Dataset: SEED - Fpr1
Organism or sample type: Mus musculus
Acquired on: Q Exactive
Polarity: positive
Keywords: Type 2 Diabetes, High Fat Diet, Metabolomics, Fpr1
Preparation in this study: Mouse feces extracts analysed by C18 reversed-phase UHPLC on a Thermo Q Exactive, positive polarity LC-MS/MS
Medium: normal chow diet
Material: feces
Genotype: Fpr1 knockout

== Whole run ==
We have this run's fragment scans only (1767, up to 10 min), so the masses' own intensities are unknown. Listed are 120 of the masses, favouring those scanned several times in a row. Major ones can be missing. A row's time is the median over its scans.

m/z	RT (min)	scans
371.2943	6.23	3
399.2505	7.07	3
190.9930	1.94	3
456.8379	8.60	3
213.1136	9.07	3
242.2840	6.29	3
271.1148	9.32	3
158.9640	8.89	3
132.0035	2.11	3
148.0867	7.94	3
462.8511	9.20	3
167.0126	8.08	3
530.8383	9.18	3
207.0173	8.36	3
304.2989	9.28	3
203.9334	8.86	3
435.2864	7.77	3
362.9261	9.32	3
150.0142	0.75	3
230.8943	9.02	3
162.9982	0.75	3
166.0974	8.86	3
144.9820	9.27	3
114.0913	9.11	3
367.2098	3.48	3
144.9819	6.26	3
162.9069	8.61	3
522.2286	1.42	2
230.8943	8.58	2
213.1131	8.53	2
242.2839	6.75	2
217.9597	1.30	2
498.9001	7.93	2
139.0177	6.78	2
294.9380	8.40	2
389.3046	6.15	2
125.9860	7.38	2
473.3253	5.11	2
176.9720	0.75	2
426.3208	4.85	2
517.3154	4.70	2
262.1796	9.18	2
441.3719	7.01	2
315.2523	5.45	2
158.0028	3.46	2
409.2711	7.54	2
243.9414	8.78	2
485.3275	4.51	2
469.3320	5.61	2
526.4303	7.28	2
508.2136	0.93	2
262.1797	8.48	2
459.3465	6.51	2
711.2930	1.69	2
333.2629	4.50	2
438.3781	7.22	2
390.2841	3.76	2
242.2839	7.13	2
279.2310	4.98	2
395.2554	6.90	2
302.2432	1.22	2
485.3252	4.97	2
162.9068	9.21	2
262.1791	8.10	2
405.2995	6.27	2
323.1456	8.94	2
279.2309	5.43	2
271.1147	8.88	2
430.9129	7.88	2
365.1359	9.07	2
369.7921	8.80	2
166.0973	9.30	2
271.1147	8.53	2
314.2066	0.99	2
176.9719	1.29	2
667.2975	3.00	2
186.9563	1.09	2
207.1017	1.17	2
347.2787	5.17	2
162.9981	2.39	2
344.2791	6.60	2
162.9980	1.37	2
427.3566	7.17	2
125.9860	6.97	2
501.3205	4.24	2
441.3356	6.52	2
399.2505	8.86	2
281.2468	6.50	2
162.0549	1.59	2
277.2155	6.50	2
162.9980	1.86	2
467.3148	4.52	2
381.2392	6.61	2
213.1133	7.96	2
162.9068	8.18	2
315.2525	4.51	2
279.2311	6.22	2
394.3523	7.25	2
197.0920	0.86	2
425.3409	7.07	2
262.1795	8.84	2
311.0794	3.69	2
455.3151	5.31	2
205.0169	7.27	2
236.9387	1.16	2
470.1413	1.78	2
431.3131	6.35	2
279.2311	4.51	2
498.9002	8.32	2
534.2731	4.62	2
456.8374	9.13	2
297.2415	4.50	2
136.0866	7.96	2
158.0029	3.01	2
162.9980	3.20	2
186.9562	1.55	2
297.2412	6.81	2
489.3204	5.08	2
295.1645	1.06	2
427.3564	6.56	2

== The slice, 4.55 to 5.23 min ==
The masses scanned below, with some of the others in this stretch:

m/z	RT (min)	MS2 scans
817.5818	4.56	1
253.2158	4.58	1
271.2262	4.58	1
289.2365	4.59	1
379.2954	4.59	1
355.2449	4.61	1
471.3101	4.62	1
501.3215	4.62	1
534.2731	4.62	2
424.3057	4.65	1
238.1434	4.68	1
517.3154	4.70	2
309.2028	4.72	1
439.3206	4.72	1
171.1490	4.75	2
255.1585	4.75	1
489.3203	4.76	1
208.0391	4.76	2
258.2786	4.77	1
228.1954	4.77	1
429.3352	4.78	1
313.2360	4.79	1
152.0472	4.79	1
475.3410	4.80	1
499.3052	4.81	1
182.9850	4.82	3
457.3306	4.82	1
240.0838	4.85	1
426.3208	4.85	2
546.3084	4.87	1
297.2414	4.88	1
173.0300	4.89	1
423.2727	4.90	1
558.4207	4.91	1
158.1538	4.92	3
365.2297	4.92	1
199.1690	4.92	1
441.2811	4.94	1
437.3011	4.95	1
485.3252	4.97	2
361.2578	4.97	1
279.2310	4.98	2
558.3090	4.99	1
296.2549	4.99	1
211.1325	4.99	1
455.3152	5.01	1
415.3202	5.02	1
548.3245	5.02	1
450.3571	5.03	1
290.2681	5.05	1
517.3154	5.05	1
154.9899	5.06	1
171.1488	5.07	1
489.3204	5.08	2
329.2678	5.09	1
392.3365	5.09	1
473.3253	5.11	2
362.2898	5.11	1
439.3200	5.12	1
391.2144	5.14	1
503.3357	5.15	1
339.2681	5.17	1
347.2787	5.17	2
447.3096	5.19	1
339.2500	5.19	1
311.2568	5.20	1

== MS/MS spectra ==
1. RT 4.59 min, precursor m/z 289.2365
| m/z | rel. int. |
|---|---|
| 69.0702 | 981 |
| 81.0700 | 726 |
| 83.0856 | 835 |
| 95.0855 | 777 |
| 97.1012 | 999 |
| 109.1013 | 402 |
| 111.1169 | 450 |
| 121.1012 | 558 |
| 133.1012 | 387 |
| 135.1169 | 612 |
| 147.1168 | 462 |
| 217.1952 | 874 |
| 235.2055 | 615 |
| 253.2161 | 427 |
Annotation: Ion C16H33O4+, likely [M+H]+ of C16H32O4; structure open. Estimated probability 1.00.
Structure candidates for C16H32O4 [M+H]+, most likely first:
10,16-dihydroxyhexadecanoic acid, O=C(O)CCCCCCCCC(O)CCCCCCO, p=0.13
9,16-dihydroxy-palmitic acid, O=C(O)CCCCCCCC(O)CCCCCCCO, p=0.05
11,16-dihydroxyhexadecanoic acid, O=C(O)CCCCCCCCCC(O)CCCCCO, p=0.03
other, p=0.79
Peak formulas, by exact mass:
69.0702 C5H9+
81.0700 C6H9+
83.0856 C6H11+
95.0855 C7H11+
97.1012 C7H13+ (loss of C9H20O4)
109.1013 C8H13+
111.1169 C8H15+ (loss of C8H18O4)
121.1012 C9H13+
133.1012 C10H13+
135.1169 C10H15+
147.1168 C11H15+
217.1952 C16H25+
235.2055 C16H27O+ (loss of 3 H2O)
253.2161 C16H29O2+ (loss of 2 H2O)

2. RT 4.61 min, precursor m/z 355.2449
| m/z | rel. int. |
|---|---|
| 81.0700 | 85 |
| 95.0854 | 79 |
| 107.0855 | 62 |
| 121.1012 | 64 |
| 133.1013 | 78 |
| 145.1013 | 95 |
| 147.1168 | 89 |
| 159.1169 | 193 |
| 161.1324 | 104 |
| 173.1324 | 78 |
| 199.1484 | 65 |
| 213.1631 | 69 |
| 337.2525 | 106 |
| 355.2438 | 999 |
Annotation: Ion C18H36NaO5+, likely [M+Na]+ of C18H36O5; structure open. Another ion of the same compound would help confirm this. Estimated probability 0.88.
Peak formulas, by exact mass:
81.0700 C6H9+
95.0854 C7H11+
107.0855 C8H11+
121.1012 C9H13+
133.1013 C10H13+
145.1013 C11H13+
147.1168 C11H15+
159.1169 C12H15+
161.1324 C12H17+
173.1324 C13H17+
199.1484 C15H19+
213.1631 C16H21+
355.2438 precursor

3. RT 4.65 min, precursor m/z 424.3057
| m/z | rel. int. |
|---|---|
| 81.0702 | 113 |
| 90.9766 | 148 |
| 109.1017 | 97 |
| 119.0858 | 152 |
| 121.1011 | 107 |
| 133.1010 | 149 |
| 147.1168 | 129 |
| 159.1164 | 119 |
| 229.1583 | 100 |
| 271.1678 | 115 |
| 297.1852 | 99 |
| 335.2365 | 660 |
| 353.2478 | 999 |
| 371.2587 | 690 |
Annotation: Tentatively CC(CCC(=O)O)C1CCC2C3C(=O)C(O)C4CC(O)CCC4(C)C3CCC12C or a related isomer (C24H38O5, [M+NH4]+). This scan alone may not settle the call. Estimated probability 0.70.
Structure candidates for C24H38O5 [M+NH4]+, most likely first:
CC(CCC(=O)O)C1CCC2C3C(=O)C(O)C4CC(O)CCC4(C)C3CCC12C, p=0.13
other, p=0.87
Peak formulas, by exact mass:
81.0702 C6H9+
109.1017 C8H13+
119.0858 C9H11+
121.1011 C9H13+
133.1010 C10H13+
147.1168 C11H15+
159.1164 C12H15+
229.1583 C16H21O+
335.2365 C24H31O+
353.2478 C24H33O2+
371.2587 C24H35O3+ (loss of 2 H2O + NH3)

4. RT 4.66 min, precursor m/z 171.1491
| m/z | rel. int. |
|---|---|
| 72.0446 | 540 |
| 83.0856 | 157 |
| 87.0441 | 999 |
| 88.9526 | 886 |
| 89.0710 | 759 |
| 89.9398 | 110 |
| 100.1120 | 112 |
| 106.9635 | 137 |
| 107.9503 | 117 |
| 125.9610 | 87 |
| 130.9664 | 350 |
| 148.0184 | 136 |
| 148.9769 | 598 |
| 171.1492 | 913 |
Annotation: Ion C9H19N2O+, likely [M+H]+ of C9H18N2O; structure open. Some main peaks are unassigned, so the spectrum may be mixed.

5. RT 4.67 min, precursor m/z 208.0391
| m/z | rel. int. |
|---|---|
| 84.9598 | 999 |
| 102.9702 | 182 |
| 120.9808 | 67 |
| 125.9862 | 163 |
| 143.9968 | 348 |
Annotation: Likely calcium adduct ion: CaC7H10N3O2+. Estimated probability 0.80.

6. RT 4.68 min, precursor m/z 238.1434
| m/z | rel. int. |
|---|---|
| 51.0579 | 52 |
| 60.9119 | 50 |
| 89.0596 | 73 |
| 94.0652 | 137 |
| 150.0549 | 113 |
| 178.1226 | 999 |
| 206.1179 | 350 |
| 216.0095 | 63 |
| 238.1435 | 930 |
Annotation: Ion C13H20NO3+, likely [M+H]+ of C13H19NO3; structure open. Estimated probability 0.79.
Peak formulas, by exact mass:
94.0652 C6H8N+ (loss of C7H12O3)
150.0549 C8H8NO2+ (loss of C5H12O)
178.1226 C11H16NO+ (loss of C2H4O2)
206.1179 C12H16NO2+ (loss of CH4O)
238.1435 precursor

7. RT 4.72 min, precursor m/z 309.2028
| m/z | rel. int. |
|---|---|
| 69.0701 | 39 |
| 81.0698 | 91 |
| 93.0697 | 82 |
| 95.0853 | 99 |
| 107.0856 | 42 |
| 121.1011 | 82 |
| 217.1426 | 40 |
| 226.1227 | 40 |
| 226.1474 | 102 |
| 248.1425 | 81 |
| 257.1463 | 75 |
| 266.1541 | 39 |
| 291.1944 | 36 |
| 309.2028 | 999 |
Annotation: Best ion formula, uncertain: C16H30NaO4+. This scan alone may not settle the call. Estimated probability 0.80.
Peak formulas, by exact mass:
69.0701 C5H9+
81.0698 C6H9+
93.0697 C7H9+
95.0853 C7H11+
107.0856 C8H11+
121.1011 C9H13+
217.1426 C11H21O4+ (loss of C5H9Na)
291.1944 C16H28NaO3+ (loss of H2O)
309.2028 precursor

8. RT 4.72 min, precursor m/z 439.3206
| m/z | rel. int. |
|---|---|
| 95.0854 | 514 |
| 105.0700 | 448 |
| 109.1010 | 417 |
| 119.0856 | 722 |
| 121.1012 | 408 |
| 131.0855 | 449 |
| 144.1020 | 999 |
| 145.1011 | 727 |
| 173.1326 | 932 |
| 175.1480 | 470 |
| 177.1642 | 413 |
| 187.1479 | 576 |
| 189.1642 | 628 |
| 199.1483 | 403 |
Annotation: Composition C29H43O3+; not identified further. Estimated probability 1.00.
Peak formulas, by exact mass:
95.0854 C7H11+
105.0700 C8H9+
109.1010 C8H13+
119.0856 C9H11+
121.1012 C9H13+
131.0855 C10H11+
145.1011 C11H13+
173.1326 C13H17+
175.1480 C13H19+
177.1642 C13H21+
187.1479 C14H19+
189.1642 C14H21+
199.1483 C15H19+

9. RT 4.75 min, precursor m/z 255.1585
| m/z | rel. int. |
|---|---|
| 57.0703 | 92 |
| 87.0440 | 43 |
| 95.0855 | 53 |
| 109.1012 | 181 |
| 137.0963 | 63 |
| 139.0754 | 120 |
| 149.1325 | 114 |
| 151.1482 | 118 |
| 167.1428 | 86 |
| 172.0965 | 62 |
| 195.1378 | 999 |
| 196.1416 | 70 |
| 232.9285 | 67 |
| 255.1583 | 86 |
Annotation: Ion C14H23O4+, likely [M+H]+ of C14H22O4; structure open. Estimated probability 0.90.
Peak formulas, by exact mass:
57.0703 C4H9+ (loss of C10H14O4)
87.0440 C4H7O2+ (loss of C10H16O2)
95.0855 C7H11+ (loss of C7H12O4)
109.1012 C8H13+ (loss of C6H10O4)
137.0963 C9H13O+ (loss of C5H10O3)
139.0754 C8H11O2+ (loss of C6H12O2)
149.1325 C11H17+ (loss of C3H6O4)
151.1482 C11H19+ (loss of C3H4O4)
167.1428 C11H19O+ (loss of C3H4O3)
195.1378 C12H19O2+ (loss of C2H4O2)
255.1583 precursor

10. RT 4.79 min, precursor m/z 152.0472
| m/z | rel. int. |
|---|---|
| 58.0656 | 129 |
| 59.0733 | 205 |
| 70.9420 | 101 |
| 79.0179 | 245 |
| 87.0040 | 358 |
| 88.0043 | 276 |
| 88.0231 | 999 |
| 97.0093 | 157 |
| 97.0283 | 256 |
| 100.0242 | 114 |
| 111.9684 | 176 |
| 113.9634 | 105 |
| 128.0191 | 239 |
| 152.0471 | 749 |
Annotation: Best ion formula, uncertain: C6H11KNO+. Another ion of the same compound would help confirm this. Some main peaks are unassigned, so the spectrum may be mixed.

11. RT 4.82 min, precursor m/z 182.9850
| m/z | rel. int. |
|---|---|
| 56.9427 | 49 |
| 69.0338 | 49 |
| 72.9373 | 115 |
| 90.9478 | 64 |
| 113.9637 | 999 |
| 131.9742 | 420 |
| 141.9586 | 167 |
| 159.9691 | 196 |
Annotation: Likely inorganic or metal-containing ion. Estimated probability 0.80.

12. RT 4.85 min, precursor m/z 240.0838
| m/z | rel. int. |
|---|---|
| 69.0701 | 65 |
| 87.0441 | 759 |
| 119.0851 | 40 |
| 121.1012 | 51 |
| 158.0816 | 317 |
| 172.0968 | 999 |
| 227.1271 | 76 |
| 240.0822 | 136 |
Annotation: Best ion formula, uncertain: C9H15NNaO5+. Another ion of the same compound would help confirm this. Estimated probability 0.87.
Peak formulas, by exact mass:
69.0701 C5H9+ (loss of C4H6NNaO5)
87.0441 C4H7O2+ (loss of C5H8NNaO3)
119.0851 C9H11+
158.0816 C7H12NO3+ (loss of C2H3NaO2)
172.0968 C8H14NO3+ (loss of CHNaO2)
240.0822 precursor

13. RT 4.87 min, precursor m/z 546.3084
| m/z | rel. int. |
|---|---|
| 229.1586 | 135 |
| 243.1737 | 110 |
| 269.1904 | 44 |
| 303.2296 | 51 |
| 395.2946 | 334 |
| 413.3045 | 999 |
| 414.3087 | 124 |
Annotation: Best ion formula, uncertain: C27H48NO8S+.

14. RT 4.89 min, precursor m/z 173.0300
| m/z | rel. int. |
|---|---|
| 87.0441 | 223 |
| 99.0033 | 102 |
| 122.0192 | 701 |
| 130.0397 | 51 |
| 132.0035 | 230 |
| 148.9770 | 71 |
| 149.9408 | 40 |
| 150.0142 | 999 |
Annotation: Not annotated.

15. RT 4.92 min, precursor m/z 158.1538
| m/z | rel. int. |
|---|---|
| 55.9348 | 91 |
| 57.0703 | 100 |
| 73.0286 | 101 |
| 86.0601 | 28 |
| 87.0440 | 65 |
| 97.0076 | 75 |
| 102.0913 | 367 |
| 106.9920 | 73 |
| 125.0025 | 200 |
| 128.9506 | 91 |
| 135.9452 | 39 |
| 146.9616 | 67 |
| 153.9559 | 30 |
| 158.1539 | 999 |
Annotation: Ion C9H20NO+, likely [M+H]+ of C9H19NO; structure open.

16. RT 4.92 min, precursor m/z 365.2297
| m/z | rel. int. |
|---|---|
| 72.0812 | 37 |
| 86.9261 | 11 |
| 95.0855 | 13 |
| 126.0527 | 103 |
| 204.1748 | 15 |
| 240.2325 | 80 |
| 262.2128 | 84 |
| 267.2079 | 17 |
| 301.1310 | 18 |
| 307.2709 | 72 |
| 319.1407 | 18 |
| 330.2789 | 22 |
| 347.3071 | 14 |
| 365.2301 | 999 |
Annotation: Composition C19H34NaO5+; not identified further. Another ion of the same compound would help confirm this.

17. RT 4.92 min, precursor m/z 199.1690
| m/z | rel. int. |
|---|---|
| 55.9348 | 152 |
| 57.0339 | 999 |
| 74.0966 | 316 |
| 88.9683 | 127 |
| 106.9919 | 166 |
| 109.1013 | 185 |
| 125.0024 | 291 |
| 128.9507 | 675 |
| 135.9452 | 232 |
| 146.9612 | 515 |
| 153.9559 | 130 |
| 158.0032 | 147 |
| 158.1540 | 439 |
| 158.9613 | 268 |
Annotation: Best ion formula, uncertain: C12H23O2+. May be an in-source fragment. Some main peaks are unassigned, so the spectrum may be mixed.

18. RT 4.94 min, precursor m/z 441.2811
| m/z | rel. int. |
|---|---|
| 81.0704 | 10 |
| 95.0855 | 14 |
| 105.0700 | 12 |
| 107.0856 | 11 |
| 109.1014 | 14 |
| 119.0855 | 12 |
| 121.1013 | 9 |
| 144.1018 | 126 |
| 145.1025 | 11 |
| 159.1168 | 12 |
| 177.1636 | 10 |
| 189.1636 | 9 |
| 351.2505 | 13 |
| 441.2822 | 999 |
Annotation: Fragments with one fitting formula: 159.1168 C12H15+, 121.1013 C9H13+, 119.0855 C9H11+, 109.1014 C8H13+, 107.0856 C8H11+, 105.0700 C8H9+, 95.0855 C7H11+, 81.0704 C6H9+.

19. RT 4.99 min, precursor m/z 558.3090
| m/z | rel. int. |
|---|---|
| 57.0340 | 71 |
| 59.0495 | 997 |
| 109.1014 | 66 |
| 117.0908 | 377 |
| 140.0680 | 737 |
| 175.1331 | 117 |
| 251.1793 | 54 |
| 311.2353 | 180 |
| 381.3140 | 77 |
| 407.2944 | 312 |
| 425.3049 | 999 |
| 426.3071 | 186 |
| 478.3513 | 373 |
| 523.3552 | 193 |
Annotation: Precursor loses SO3 to 478.3513. Fragments with one fitting formula: 109.1014 C8H13+, 59.0495 C3H7O+, 57.0340 C3H5O+.

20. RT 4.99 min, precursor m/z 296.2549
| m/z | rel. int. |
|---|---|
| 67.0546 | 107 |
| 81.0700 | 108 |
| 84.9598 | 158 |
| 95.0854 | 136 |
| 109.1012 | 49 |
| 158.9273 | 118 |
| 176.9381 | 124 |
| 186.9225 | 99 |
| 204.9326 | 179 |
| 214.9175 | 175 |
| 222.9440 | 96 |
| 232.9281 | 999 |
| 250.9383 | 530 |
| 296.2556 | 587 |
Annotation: Likely inorganic or metal-containing ion. Estimated probability 0.80.

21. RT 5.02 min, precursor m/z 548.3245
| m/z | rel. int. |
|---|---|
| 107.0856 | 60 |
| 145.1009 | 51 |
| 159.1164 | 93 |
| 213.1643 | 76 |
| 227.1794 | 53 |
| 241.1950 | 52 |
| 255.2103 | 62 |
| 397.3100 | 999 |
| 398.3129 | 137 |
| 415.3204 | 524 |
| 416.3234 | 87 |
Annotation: Ion C27H50NO8S+, likely [M+NH4]+ of C27H46O8S; structure open.

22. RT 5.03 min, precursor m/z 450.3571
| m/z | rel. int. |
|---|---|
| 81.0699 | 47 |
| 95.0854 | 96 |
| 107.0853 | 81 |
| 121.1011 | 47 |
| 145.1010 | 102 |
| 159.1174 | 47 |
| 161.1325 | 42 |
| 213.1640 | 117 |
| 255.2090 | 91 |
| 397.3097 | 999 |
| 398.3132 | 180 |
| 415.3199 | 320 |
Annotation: Ion C27H48NO4+, likely [M+NH4]+ of C27H44O4; structure open. Estimated probability 0.89. Class: Steroids and steroid derivatives.
Structure candidates for C27H44O4 [M+NH4]+, most likely first:
3beta,7alpha-Dihydroxy-5-cholestenoate, CC(CCCC(C)C1CCC2C3C(O)C=C4CC(O)CCC4(C)C3CCC12C)C(=O)O, p=0.17
CC(CCCC(C)C1CCC2C3=CCC4CC(O)CCC4(C)C3CC(O)C21C)C(=O)O (in silico), p=0.03
other, p=0.80
Peak formulas, by exact mass:
81.0699 C6H9+
95.0854 C7H11+
107.0853 C8H11+
121.1011 C9H13+
145.1010 C11H13+
159.1174 C12H15+
161.1325 C12H17+
213.1640 C16H21+
397.3097 C27H41O2+ (loss of 2 H2O + NH3)
415.3199 C27H43O3+ (loss of H2O + NH3)

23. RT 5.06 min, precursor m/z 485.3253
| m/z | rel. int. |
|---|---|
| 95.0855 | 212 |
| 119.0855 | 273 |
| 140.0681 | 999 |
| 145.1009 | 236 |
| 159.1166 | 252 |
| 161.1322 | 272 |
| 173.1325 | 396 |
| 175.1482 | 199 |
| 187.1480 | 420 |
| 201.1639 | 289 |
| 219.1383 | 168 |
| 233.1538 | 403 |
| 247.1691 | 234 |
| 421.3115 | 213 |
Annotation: Composition C30H45O5+; not identified further. Estimated probability 0.92.
Peak formulas, by exact mass:
95.0855 C7H11+
119.0855 C9H11+
145.1009 C11H13+
159.1166 C12H15+
161.1322 C12H17+
173.1325 C13H17+
175.1482 C13H19+
187.1480 C14H19+
201.1639 C15H21+
219.1383 C14H19O2+
233.1538 C15H21O2+
247.1691 C16H23O2+
421.3115 C29H41O2+ (loss of CH2O2 + H2O)

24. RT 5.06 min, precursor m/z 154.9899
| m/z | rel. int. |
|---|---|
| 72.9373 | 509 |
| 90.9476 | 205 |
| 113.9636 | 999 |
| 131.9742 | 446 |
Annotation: Likely inorganic or metal-containing ion. Estimated probability 0.80.

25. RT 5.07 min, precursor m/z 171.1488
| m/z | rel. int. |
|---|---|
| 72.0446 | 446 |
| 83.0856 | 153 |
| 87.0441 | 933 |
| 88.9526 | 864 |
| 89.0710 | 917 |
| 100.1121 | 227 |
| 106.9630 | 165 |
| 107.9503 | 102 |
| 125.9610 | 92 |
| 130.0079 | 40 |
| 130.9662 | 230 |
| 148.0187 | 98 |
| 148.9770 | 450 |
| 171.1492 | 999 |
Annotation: Ion C9H19N2O+, likely [M+H]+ of C9H18N2O; structure open. Some main peaks are unassigned, so the spectrum may be mixed.

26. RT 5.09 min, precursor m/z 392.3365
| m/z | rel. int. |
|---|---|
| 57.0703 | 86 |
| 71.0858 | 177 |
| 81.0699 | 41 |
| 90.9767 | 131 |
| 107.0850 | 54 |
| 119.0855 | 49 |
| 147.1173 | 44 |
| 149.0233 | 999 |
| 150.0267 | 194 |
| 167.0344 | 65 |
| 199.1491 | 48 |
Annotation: Fragments with one fitting formula: 107.0850 C8H11+, 71.0858 C5H11+, 57.0703 C4H9+.

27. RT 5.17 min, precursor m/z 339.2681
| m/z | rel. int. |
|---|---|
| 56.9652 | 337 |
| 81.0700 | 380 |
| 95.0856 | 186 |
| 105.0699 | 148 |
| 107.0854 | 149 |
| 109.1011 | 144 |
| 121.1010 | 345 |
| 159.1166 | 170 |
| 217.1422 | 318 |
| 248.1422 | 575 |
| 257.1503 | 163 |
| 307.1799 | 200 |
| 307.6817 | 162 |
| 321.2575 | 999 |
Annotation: Best ion formula, uncertain: C24H35O+. Estimated probability 0.54.
Structure candidates for C24H34O [M+H]+, most likely first:
CC12CCC3C(CCC4CC(=C5C=CC=C5)CCC43C)C1CCC2O, p=0.15
C=CCC12CCC(C=C)CC1=CCC1C3CCCC(=O)C3(C)CCC12, p=0.03
other, p=0.82
Peak formulas, by exact mass:
81.0700 C6H9+
95.0856 C7H11+
105.0699 C8H9+
107.0854 C8H11+
109.1011 C8H13+
121.1010 C9H13+
159.1166 C12H15+ (loss of C12H20O)
321.2575 C24H33+ (loss of H2O)

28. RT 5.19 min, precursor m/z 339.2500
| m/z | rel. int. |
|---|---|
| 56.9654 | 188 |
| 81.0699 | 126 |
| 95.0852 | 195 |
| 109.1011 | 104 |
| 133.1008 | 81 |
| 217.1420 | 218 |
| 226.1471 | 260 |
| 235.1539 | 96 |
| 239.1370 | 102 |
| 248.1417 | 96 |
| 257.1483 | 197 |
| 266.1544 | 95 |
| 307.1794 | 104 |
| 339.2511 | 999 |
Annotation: Fragments with one fitting formula: 133.1008 C10H13+, 109.1011 C8H13+, 95.0852 C7H11+, 81.0699 C6H9+.

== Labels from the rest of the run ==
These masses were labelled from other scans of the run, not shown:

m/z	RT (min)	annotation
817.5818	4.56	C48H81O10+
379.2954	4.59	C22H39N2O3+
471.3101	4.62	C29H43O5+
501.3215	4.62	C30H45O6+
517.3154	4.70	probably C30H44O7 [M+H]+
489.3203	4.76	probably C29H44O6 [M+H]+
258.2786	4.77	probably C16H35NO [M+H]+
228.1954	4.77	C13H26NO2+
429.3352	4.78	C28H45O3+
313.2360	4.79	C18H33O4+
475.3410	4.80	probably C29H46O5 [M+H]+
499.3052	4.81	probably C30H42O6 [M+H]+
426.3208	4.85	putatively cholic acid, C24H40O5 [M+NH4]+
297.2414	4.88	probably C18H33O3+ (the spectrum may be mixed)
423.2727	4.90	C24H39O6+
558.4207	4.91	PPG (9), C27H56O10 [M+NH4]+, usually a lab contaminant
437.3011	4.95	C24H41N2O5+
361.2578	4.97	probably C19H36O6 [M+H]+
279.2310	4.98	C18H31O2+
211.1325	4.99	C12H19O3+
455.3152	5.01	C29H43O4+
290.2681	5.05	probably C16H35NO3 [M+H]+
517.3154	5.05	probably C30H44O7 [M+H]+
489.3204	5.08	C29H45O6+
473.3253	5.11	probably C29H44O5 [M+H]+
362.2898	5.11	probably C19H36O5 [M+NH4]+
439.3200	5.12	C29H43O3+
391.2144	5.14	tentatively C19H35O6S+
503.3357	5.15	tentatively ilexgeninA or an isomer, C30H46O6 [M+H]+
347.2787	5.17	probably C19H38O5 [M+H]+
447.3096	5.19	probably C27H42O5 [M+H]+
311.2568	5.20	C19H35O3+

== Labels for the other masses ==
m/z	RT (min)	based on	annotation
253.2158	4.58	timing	probably [M+H-2H2O]+ of the molecule that gives 289.2365 (C16H32O4)
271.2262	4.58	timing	probably [M+H-H2O]+ of the molecule that gives 289.2365 (C16H32O4)
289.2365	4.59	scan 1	probably C16H32O4 [M+H]+
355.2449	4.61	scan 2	probably C18H36O5 [M+Na]+
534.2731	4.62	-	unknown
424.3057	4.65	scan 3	tentatively CC(CCC(=O)O)C1CCC2C3C(=O)C(O)C4CC(O)CCC4(C)C3CCC12C or an isomer, C24H38O5 [M+NH4]+
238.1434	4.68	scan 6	probably C13H19NO3 [M+H]+
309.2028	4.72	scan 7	tentatively C16H30NaO4+
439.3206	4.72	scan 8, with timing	probably [M+H-2H2O]+ of the molecule that gives 475.3410 (C29H46O5)
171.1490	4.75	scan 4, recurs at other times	probably C9H18N2O [M+H]+ (the spectrum may be mixed) (perhaps background, or a peak's tail)
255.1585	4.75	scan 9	probably C14H22O4 [M+H]+
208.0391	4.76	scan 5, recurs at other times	probably a calcium adduct ion (perhaps background, or a peak's tail)
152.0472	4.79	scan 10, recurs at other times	tentatively C6H11KNO+ (the spectrum may be mixed) (perhaps background, or a peak's tail)
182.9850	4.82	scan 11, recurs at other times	probably an inorganic or metal-containing ion (perhaps background, or a peak's tail)
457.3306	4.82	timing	probably [M+H-H2O]+ of the molecule that gives 475.3410 (C29H46O5)
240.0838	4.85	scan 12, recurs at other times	tentatively C9H15NNaO5+ (perhaps background, or a peak's tail)
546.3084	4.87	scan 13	tentatively C27H48NO8S+
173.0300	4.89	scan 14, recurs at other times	unknown (perhaps background, or a peak's tail)
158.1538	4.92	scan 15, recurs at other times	probably C9H19NO [M+H]+ (perhaps background, or a peak's tail)
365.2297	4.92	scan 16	probably C19H34NaO5+
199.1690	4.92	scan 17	tentatively C12H23O2+ (the spectrum may be mixed)
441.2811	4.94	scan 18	unknown
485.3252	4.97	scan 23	C30H45O5+
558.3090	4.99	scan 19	unknown
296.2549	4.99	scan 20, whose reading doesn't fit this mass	unknown
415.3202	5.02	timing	probably [M+H-H2O]+ of the molecule that gives 450.3571 (C27H44O4)
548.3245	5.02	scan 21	probably C27H46O8S [M+NH4]+
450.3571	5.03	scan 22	probably C27H44O4 [M+NH4]+
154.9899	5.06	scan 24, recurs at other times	probably an inorganic or metal-containing ion (perhaps background, or a peak's tail)
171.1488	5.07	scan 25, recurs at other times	probably C9H18N2O [M+H]+ (the spectrum may be mixed) (perhaps background, or a peak's tail)
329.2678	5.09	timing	probably [M+H-H2O]+ of the molecule that gives 347.2787 (C19H38O5)
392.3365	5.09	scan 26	unknown
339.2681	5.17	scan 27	tentatively C24H35O+
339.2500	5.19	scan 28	unknown

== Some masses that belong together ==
- At 4.59 min, 3 masses probably come from one molecule, C16H32O4: 289.2365 [M+H]+, 271.2262 [M+H-H2O]+ and 253.2158 [M+H-2H2O]+.
- At 4.80 min, 3 masses probably come from one molecule, C29H46O5: 475.3410 [M+H]+, 457.3306 [M+H-H2O]+ and 439.3206 [M+H-2H2O]+.
- At 5.03 min, 2 masses probably come from one molecule, C27H44O4: 450.3571 [M+NH4]+ and 415.3202 [M+H-H2O]+.
- At 5.17 min, 2 masses probably come from one molecule, C19H38O5: 347.2787 [M+H]+ and 329.2678 [M+H-H2O]+.